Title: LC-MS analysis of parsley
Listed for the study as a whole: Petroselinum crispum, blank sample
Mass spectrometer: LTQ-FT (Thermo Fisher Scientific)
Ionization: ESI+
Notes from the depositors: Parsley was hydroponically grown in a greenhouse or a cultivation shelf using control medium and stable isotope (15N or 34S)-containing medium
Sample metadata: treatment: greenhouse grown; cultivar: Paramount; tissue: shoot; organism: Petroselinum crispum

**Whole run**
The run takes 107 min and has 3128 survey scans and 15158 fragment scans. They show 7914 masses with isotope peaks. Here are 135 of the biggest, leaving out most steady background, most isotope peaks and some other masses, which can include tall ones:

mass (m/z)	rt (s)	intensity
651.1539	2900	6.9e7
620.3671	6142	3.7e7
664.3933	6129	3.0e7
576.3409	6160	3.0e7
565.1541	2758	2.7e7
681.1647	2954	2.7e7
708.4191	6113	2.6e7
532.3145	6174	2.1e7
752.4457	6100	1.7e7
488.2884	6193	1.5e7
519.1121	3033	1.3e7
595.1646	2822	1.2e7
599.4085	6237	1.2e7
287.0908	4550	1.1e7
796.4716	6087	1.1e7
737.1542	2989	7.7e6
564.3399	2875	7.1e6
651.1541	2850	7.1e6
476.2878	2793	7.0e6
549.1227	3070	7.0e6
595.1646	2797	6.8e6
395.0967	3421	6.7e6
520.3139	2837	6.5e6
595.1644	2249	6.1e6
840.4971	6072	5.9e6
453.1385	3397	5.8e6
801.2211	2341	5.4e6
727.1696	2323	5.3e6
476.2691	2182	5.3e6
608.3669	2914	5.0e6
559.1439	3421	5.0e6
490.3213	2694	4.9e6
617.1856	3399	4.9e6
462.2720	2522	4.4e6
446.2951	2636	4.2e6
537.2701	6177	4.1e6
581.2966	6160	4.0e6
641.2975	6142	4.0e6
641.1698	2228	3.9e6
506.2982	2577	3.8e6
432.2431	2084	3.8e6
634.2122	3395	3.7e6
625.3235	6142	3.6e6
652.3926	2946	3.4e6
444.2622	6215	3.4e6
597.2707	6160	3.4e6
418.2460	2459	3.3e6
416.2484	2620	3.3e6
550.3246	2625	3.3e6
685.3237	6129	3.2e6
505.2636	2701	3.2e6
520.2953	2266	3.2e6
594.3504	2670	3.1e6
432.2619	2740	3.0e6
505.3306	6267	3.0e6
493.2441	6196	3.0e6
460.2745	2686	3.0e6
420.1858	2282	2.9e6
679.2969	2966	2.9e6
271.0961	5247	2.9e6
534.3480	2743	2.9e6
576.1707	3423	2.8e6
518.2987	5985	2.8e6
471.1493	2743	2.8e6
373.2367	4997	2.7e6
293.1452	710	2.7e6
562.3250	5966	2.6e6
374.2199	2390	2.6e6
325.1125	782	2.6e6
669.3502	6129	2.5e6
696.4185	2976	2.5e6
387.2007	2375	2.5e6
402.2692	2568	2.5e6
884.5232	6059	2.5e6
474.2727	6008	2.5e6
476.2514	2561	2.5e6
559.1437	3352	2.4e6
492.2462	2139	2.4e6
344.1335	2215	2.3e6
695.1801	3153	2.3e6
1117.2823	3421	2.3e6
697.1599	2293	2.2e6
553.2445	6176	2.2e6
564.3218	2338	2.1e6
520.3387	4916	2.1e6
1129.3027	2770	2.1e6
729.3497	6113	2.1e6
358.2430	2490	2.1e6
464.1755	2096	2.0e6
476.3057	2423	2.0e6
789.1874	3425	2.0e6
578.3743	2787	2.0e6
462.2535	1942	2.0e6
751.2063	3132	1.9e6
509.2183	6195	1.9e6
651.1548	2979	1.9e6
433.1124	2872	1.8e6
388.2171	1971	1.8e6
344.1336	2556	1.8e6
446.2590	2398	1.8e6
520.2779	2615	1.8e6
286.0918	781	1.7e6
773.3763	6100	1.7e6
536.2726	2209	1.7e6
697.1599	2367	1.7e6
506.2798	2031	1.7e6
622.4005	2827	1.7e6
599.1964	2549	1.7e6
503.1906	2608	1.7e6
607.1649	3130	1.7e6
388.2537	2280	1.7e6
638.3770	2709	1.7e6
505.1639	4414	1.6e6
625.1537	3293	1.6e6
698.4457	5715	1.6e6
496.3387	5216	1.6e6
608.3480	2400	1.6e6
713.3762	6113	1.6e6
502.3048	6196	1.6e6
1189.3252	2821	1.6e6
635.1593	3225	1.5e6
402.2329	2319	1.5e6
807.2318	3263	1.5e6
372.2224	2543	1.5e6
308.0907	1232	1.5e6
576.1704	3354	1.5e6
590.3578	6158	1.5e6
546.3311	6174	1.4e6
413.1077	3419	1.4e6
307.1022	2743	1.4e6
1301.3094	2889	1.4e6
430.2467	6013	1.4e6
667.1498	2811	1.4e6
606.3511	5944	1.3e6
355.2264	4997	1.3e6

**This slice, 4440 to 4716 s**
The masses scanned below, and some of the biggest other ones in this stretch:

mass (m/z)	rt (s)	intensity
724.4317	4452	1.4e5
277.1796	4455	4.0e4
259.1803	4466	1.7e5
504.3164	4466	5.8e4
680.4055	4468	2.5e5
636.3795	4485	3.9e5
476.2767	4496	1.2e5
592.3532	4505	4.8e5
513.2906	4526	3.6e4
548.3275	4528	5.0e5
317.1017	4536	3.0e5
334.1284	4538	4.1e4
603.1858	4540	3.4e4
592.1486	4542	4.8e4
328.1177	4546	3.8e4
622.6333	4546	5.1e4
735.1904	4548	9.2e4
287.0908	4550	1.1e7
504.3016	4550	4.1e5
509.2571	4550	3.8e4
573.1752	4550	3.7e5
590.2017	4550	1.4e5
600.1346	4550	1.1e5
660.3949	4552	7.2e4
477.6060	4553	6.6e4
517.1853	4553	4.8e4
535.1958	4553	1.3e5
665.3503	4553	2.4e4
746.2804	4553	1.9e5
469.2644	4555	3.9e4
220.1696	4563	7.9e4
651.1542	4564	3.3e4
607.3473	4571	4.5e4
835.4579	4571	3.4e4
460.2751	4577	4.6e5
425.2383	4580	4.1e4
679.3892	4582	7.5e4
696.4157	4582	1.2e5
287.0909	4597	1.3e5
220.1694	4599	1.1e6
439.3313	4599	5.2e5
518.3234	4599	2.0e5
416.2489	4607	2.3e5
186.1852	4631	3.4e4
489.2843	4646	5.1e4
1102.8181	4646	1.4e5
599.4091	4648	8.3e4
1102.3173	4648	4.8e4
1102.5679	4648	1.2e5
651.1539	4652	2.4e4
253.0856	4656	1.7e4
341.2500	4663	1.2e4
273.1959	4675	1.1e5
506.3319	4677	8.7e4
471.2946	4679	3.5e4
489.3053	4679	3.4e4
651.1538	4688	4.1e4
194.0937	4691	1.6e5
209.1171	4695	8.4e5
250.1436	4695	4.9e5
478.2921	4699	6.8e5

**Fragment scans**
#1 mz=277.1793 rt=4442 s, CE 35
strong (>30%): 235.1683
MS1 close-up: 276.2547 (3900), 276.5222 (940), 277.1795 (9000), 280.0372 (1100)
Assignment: Best ion formula, uncertain: C17H25O3+.
Assigned peaks: 235.1683 C15H23O2+ loss of C2H2O

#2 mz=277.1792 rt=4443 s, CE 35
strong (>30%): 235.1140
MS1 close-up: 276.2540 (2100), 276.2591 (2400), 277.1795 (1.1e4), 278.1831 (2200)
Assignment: Best ion formula, uncertain: C17H25O3+. A better scan would help confirm this. Some main peaks are unassigned, so the spectrum may be mixed.

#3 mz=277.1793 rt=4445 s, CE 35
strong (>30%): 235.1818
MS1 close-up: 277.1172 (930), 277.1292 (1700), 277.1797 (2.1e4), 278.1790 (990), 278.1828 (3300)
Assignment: Best ion formula, uncertain: C17H25O3+. A better scan would help confirm this. Some main peaks are unassigned, so the spectrum may be mixed.

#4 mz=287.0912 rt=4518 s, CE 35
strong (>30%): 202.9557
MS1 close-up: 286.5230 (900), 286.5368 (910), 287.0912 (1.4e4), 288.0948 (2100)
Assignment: Best ion formula, uncertain: C16H15O5+. A better scan would help confirm this. Some main peaks are unassigned, so the spectrum may be mixed.

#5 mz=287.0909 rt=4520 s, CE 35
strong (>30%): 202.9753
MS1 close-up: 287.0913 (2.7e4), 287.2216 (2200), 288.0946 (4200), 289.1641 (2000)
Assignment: Best ion formula, uncertain: C16H15O5+. A better scan would help confirm this. Some main peaks are unassigned, so the spectrum may be mixed.

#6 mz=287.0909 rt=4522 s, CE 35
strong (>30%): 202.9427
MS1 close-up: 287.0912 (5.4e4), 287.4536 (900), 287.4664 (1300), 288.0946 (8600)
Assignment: Best ion formula, uncertain: C16H15O5+. A better scan would help confirm this. Some main peaks are unassigned, so the spectrum may be mixed.

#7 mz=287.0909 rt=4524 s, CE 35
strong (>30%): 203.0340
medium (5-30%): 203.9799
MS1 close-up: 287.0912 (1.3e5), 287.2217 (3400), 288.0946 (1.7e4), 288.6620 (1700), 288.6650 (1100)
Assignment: Best ion formula, uncertain: C16H15O5+. Likely class: Coumarins and derivatives.
Assigned peaks: 203.0340 C11H7O4+ loss of C5H8O
Candidates for C16H14O5 [M+H]+, with the chance of each: Oxypeucedanin, CC1(C)OC1COc1c2ccoc2cc2oc(=O)ccc12: 26%; something else: 74%

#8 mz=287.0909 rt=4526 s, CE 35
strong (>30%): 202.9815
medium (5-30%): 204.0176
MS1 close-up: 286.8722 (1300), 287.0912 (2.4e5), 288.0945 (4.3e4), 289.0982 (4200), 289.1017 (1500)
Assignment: Best ion formula, uncertain: C16H15O5+. A better scan would help confirm this. Some main peaks are unassigned, so the spectrum may be mixed.

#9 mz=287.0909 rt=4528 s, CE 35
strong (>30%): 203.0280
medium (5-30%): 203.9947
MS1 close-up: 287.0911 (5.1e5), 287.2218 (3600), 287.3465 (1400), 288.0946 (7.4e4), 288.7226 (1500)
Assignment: Best ion formula, uncertain: C16H15O5+. A better scan would help confirm this. Some main peaks are unassigned, so the spectrum may be mixed.

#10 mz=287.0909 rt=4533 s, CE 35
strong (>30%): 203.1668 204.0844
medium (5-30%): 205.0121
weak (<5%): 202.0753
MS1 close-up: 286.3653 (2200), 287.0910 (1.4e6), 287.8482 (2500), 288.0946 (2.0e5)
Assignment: Best ion formula, uncertain: C16H15O5+. A better scan would help confirm this. Some main peaks are unassigned, so the spectrum may be mixed.

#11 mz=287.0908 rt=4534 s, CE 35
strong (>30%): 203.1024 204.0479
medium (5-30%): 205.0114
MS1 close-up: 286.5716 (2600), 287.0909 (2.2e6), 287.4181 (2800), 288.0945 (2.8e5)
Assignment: Best ion formula, uncertain: C16H15O5+. A better scan would help confirm this. Some main peaks are unassigned, so the spectrum may be mixed.

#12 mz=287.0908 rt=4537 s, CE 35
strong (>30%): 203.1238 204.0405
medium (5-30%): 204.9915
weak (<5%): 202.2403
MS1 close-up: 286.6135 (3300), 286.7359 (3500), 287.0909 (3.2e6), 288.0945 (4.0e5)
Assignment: Best ion formula, uncertain: C16H15O5+. A better scan would help confirm this.

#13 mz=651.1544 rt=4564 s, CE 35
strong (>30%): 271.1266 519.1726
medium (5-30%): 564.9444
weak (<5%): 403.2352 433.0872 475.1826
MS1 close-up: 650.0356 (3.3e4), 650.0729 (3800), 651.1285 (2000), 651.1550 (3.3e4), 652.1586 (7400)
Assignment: Tentative formulas, best first: C23H32N4O16P+ 0.11.

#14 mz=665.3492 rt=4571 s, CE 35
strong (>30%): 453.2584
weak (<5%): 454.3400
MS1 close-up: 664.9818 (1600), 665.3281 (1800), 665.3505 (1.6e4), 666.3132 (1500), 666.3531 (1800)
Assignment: Tentative formulas, best first: C30H53N2O14+ 0.41.

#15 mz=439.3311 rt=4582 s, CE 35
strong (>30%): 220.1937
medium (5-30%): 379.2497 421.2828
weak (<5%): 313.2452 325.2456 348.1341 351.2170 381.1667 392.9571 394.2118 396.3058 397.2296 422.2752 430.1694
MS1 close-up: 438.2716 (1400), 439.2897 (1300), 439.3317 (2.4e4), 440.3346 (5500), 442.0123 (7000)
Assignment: Tentative formulas, best first: C28H43N2O2+ 0.14.

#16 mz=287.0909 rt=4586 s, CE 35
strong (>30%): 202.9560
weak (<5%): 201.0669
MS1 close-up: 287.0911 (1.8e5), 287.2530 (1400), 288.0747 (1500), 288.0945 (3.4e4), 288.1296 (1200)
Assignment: Best ion formula, uncertain: C16H15O5+. A better scan would help confirm this. Some main peaks are unassigned, so the spectrum may be mixed.

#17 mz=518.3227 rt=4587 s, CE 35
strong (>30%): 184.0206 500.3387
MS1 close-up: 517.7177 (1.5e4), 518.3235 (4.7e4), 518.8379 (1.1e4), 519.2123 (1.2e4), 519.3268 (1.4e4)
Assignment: Best ion formula, uncertain: C26H49NO7P+. A better scan would help confirm this. Some main peaks are unassigned, so the spectrum may be mixed. The spectrum may be mixed.

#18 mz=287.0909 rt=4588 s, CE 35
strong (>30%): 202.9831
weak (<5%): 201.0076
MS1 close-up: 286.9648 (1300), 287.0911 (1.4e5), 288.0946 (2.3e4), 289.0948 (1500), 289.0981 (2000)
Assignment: Best ion formula, uncertain: C16H15O5+. A better scan would help confirm this. Some main peaks are unassigned, so the spectrum may be mixed.

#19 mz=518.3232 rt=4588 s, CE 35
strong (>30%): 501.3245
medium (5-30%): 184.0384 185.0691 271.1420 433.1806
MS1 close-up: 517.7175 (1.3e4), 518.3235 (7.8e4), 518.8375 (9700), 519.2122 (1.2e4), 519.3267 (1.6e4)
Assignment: Best ion formula, uncertain: C26H49NO7P+. A better scan would help confirm this.

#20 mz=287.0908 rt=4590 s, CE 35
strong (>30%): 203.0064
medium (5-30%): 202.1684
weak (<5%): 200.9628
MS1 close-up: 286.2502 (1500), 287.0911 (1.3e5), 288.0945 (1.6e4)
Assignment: Best ion formula, uncertain: C16H15O5+. A better scan would help confirm this. Some main peaks are unassigned, so the spectrum may be mixed.

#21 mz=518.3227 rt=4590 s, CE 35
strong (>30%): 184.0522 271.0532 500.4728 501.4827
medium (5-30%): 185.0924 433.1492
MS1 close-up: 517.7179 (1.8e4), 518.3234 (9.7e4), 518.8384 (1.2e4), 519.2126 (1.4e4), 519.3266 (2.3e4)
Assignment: Best ion formula, uncertain: C26H49NO7P+. A better scan would help confirm this. Some main peaks are unassigned, so the spectrum may be mixed.

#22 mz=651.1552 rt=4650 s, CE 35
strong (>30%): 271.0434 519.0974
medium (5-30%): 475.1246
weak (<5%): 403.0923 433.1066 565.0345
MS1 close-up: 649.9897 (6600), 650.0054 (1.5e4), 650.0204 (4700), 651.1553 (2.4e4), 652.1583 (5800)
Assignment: Tentative formulas, best first: C21H37N2O17P2+ 0.50.

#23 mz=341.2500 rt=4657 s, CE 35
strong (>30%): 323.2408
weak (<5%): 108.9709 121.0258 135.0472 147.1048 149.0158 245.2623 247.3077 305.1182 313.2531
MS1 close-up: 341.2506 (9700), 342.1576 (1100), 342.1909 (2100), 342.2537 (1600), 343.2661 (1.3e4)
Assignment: Mass differences fit H2O to 323.2408. Tentative formulas, best first: C20H37O2S+ 0.11.

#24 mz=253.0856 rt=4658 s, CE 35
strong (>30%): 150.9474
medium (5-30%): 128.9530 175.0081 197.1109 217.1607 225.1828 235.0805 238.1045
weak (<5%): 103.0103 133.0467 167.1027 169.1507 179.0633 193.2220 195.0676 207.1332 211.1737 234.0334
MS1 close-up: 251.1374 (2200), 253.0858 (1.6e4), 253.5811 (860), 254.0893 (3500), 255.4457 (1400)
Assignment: Best ion formula, uncertain: C16H13O3+. A better scan would help confirm this. Some main peaks are unassigned, so the spectrum may be mixed.

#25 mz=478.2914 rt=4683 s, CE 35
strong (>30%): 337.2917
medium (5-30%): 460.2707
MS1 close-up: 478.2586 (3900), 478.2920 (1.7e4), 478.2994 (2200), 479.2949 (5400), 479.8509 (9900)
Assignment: Best ion formula, uncertain: C23H45NO7P+. A better scan would help confirm this.

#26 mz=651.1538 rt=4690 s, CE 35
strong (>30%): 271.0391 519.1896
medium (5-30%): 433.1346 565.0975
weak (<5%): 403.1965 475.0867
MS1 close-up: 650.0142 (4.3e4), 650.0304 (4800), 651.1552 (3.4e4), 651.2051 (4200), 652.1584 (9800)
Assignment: Best ion formula, uncertain: C27H32NaO17+.
Assigned peaks: 433.1346 C18H25O12+

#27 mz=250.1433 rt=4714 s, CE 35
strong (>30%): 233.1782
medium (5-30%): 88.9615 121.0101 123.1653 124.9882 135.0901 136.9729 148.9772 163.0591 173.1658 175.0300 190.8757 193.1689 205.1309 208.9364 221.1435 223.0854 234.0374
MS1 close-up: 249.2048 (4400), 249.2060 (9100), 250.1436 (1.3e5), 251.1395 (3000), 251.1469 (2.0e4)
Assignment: Best ion formula, uncertain: C14H20NO3+. Some main peaks are unassigned, so the spectrum may be mixed.

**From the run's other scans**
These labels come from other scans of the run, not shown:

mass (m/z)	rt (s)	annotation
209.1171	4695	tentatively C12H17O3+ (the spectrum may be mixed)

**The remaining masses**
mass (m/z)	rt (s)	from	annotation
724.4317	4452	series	probably a PEG-type polymer or detergent, one of a series with steps of C2H4O
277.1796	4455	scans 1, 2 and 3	tentatively C17H25O3+
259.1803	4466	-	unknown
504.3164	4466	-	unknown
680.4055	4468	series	probably a PEG-type polymer or detergent, one of a series with steps of C2H4O
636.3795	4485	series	probably a PEG-type polymer or detergent, one of a series with steps of C2H4O
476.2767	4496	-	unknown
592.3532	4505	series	probably a PEG-type polymer or detergent, one of a series with steps of C2H4O
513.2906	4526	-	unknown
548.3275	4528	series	probably a PEG-type polymer or detergent, one of a series with steps of C2H4O
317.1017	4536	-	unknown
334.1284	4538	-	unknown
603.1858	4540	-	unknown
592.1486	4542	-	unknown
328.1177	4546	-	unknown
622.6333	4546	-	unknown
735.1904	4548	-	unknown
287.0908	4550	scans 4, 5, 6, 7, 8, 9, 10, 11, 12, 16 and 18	tentatively C16H15O5+ (the spectrum may be mixed), which with 573.1752 and 590.2017 fits [M+H]+ of C16H14O5
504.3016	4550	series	probably a PEG-type polymer or detergent, one of a series with steps of C2H4O
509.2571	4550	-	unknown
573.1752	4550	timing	probably [2M+H]+ of the molecule that gives 287.0908 (tentatively C16H14O5)
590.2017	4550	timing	probably [2M+NH4]+ of the molecule that gives 287.0908 (tentatively C16H14O5)
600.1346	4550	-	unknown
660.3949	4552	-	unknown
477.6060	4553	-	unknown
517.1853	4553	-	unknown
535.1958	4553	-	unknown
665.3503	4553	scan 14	unknown
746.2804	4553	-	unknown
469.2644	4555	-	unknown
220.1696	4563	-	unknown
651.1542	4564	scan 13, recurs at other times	unknown (perhaps background, or a peak's tail)
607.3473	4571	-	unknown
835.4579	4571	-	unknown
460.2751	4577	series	probably a PEG-type polymer or detergent, one of a series with steps of C2H4O
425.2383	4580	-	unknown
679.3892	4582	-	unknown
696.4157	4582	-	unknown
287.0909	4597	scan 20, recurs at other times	tentatively C16H15O5+ (the spectrum may be mixed) (perhaps background, or a peak's tail)
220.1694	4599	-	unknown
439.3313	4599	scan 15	unknown
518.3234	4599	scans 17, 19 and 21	tentatively C26H49NO7P+ (the spectrum may be mixed)
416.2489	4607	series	probably a PEG-type polymer or detergent, one of a series with steps of C2H4O
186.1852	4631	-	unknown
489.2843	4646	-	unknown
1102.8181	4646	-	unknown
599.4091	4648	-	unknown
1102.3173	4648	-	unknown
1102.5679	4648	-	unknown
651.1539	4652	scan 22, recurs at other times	unknown (perhaps background, or a peak's tail)
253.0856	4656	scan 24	tentatively C16H13O3+ (the spectrum may be mixed)
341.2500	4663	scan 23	unknown
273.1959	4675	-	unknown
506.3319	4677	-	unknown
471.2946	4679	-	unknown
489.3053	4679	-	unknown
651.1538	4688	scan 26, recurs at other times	tentatively C27H32NaO17+ (perhaps background, or a peak's tail)
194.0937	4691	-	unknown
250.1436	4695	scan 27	tentatively C14H20NO3+ (the spectrum may be mixed)
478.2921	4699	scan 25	tentatively C23H45NO7P+

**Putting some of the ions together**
- At 4550 s, 3 masses probably come from one molecule, C16H14O5: 287.0908 [M+H]+, 573.1752 [2M+H]+ and 590.2017 [2M+NH4]+.